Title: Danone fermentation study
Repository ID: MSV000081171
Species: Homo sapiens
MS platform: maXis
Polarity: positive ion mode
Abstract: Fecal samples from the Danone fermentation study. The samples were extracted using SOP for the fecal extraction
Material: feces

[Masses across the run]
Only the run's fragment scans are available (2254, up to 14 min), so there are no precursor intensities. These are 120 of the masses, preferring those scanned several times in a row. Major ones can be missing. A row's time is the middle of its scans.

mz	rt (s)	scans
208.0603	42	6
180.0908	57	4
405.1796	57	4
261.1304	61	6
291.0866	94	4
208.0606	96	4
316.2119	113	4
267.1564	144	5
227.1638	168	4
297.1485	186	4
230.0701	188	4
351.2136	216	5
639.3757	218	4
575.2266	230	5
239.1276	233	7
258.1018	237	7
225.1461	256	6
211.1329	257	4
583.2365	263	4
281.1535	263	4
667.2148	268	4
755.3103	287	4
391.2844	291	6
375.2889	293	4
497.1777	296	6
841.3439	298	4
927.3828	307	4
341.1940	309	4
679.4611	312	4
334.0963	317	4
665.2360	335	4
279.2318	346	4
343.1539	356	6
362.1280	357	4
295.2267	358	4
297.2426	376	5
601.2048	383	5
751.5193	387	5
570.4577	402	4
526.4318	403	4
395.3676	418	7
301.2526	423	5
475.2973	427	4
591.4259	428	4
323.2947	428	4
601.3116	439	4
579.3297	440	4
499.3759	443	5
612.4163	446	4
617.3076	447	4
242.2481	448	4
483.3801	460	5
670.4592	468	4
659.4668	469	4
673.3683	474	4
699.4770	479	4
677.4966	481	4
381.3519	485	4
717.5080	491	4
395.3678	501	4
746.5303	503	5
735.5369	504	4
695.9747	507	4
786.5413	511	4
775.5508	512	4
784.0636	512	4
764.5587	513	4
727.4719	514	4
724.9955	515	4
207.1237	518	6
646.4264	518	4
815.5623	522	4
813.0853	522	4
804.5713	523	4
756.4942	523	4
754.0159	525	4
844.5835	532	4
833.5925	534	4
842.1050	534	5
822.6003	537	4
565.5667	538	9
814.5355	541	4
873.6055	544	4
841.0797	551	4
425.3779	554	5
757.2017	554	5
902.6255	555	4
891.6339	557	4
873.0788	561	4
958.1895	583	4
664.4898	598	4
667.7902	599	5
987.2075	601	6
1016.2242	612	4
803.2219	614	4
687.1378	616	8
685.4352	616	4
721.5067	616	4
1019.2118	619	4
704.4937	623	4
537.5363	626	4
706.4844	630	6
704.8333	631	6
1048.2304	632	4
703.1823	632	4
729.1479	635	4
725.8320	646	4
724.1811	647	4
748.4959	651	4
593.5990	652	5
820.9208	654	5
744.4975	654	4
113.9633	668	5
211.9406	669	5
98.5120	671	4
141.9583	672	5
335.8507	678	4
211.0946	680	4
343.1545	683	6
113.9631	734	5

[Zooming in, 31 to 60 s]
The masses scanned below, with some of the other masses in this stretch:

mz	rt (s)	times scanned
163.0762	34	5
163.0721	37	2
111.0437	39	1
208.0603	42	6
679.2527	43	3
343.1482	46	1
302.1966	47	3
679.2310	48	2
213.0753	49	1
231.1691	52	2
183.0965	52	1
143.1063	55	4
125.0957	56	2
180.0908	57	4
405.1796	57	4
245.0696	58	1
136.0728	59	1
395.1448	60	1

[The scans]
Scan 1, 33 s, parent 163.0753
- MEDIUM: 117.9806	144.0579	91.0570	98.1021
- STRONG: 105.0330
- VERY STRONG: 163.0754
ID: Ion C10H11O2+, likely [M+H]+ of C10H10O2; structure open. Confidence 0.84.
Chance of each structure for C10H10O2 [M+H]+:
- Allyl benzoate, C=CCOC(=O)c1ccccc1 (34%)
- Benzoylacetone, CC(=O)CC(=O)c1ccccc1 (15%)
- 1-(7-methoxycyclohepta-1,3,4,6-tetraen-1-yl)ethanone, COC1=CC=C=CC=C1C(C)=O (12%)
- none of these (39%)
Peak formulas, by exact mass:
- 105.0330 C7H5O+
- 163.0754 precursor

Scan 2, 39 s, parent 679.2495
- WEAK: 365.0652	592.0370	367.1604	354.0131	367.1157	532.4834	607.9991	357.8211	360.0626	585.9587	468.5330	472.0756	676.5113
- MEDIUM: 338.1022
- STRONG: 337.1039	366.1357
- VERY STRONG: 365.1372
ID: Candidate ion formulas, none certain: C35H39N2O12+, score 0.09.

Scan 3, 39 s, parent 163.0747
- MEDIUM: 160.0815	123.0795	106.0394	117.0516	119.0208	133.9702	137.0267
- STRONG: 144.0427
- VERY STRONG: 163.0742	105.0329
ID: Tentative composition C10H11O2+. Confidence 0.66.
Peak formulas, by exact mass:
- 105.0329 C7H5O+
- 163.0742 precursor

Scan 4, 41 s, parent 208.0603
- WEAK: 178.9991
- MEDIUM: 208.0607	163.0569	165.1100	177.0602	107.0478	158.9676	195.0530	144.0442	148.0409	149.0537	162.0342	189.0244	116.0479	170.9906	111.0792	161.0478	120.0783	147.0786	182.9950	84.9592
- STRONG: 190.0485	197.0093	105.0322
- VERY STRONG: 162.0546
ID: Ion C10H10NO4+, likely [M+H]+ of C10H9NO4; structure open. A better scan would help confirm this. Confidence 0.88.
Peak formulas, by exact mass:
- 144.0442 C9H6NO+
- 162.0546 C9H8NO2+
- 190.0485 C10H8NO3+
- 208.0607 precursor

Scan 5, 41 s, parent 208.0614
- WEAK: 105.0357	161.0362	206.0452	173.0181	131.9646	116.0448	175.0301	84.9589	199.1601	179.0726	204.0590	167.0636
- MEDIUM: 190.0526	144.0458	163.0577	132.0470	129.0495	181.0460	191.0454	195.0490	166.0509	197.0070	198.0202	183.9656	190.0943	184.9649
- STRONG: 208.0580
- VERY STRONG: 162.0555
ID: Ion C10H10NO4+, likely [M+H]+ of C10H9NO4; structure open. A better scan would help confirm this. Confidence 0.89.
Peak formulas, by exact mass:
- 162.0555 C9H8NO2+
- 208.0580 precursor

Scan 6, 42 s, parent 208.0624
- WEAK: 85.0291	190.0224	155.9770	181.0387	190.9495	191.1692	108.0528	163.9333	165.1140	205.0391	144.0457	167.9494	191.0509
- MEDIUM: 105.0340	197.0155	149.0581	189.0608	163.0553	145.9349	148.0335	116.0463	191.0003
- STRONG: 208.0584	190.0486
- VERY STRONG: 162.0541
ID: Tentative composition C7H14NO4S+. A better scan would help confirm this.

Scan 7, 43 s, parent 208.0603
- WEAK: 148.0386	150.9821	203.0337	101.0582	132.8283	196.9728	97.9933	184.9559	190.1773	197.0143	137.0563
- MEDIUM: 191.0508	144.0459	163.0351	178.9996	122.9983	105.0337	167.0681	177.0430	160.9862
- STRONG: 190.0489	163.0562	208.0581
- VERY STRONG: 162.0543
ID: Ion C10H10NO4+, likely [M+H]+ of C10H9NO4; structure open. A better scan would help confirm this. Confidence 0.88.
Peak formulas, by exact mass:
- 105.0337 C7H5O+
- 162.0543 C9H8NO2+
- 190.0489 C10H8NO3+
- 208.0581 precursor

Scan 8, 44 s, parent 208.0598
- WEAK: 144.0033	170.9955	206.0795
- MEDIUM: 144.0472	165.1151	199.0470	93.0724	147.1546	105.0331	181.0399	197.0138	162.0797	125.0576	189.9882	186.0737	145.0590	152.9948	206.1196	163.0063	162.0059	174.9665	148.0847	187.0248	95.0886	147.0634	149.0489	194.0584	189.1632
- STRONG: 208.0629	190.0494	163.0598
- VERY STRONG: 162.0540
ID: Tentative composition C10H10NO4+. Confidence 0.83.
Peak formulas, by exact mass:
- 105.0331 C7H5O+
- 162.0540 C9H8NO2+
- 190.0494 C10H8NO3+

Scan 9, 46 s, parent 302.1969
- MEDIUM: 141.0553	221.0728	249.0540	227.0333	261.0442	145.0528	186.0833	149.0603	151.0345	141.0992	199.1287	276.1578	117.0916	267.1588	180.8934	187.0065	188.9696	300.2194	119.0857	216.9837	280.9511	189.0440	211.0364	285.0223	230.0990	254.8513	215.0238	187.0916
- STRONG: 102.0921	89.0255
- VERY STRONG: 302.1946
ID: Tentative composition C15H28NO5+. A better scan would help confirm this.

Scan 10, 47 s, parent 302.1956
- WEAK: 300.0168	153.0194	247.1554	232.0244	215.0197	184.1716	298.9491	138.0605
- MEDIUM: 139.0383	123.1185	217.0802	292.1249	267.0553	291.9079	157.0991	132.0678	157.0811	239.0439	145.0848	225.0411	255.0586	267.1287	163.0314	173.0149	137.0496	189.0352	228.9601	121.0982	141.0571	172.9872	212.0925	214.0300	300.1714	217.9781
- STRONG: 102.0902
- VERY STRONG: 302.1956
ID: Tentative composition C15H28NO5+. A better scan would help confirm this.

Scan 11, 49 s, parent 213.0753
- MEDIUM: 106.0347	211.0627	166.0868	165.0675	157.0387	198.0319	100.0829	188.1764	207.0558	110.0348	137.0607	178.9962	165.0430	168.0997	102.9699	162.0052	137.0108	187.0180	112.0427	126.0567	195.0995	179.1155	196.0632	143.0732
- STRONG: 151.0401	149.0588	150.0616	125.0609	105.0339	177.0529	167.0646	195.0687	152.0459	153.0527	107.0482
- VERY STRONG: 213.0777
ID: Neutral losses: 2 H2O to 177.0529, CH2O2 + H2O to 149.0588.

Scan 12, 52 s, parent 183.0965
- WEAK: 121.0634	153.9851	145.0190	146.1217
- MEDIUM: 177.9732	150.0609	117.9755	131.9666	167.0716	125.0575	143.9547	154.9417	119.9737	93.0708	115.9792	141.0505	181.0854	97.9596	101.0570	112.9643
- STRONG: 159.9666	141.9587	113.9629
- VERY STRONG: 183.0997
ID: Likely inorganic or metal-containing ion. A better scan would help confirm this. Confidence 0.74.

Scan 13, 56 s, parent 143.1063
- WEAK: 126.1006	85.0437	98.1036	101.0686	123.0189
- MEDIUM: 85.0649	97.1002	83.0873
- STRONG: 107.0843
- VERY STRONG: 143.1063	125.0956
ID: Ion C8H15O2+, likely [M+H]+ of C8H14O2; structure open. A better scan would help confirm this. Confidence 0.92.
Chance of each structure for C8H14O2 [M+H]+:
- gamma-Octanolactone, CCCCC1CCC(=O)O1 (9%)
- 3,6-Octanedione, CCC(=O)CCC(=O)CC (4%)
- 6-methylheptane-2,5-dione, CC(=O)CCC(=O)C(C)C (3%)
- 3-methylheptane-2,6-dione, CC(=O)CCC(C)C(C)=O (3%)
- 2,5-Octanedione, CCCC(=O)CCC(C)=O (3%)
- none of these (78%)
Peak formulas, by exact mass:
- 85.0649 C5H9O+
- 97.1002 C7H13+
- 125.0956 C8H13O+
- 143.1063 precursor

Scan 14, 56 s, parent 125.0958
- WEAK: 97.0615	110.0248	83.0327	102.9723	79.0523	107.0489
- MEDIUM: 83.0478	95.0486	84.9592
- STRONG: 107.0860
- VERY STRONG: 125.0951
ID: Appears at about the same time as scan 13, and the two masses fit one molecule, C8H14O2, as [M+H]+ there and [M+H-H2O]+ here. The ion is then C8H13O+.
Chance of each structure for C8H12O [M+H]+:
- 2,3-Dimethyl-2-cyclohexen-1-one, CC1=C(C)C(=O)CCC1 (23%)
- 4-methylcyclohexene-1-carbaldehyde, CC1CC=C(C=O)CC1 (3%)
- none of these (74%)
Peak formulas, by exact mass:
- 95.0486 C6H7O+
- 107.0860 C8H11+
- 125.0951 precursor

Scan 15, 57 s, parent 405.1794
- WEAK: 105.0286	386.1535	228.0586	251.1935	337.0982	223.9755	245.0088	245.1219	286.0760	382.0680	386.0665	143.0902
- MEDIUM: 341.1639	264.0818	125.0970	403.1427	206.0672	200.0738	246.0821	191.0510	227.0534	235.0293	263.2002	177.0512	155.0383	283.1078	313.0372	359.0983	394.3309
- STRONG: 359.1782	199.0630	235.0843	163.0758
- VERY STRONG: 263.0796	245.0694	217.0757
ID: Tentative composition C24H25N2O4+. A better scan would help confirm this. Confidence 0.70.
Peak formulas, by exact mass:
- 163.0758 C10H11O2+
- 199.0630 C12H9NO2+•
- 217.0757 C15H9N2+
- 235.0843 C12H13NO4+•
- 245.0694 C16H9N2O+
- 263.0796 C16H11N2O2+
- 283.1078 C16H15N2O3+
- 341.1639 C23H21N2O+

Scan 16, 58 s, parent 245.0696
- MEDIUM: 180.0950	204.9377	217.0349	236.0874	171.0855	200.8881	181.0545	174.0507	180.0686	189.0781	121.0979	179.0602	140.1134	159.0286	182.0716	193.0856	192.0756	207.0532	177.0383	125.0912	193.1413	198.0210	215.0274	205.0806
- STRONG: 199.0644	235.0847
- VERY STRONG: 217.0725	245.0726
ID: Likely metal adduct ion. A better scan would help confirm this. Confidence 0.83.

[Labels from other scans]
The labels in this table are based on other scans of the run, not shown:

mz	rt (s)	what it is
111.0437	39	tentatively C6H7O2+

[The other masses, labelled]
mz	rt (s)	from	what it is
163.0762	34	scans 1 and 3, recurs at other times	probably C10H10O2 [M+H]+ (perhaps background, or a peak's tail)
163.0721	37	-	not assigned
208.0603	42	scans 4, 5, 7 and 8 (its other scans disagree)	probably C10H9NO4 [M+H]+
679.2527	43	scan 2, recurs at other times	not assigned (perhaps background, or a peak's tail)
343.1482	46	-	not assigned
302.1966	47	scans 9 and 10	tentatively C15H28NO5+
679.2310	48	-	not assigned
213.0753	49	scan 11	not assigned
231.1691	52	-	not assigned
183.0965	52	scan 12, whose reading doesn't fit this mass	not assigned
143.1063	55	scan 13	probably C8H14O2 [M+H]+
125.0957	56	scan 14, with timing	probably [M+H-H2O]+ of the molecule that gives 143.1063 (C8H14O2)
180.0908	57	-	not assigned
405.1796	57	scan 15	tentatively C24H25N2O4+
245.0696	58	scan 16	probably a metal adduct ion
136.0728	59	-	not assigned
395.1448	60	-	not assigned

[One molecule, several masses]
- At 55 s, 2 masses probably come from one molecule, C8H14O2: 143.1063 [M+H]+ and 125.0957 [M+H-H2O]+.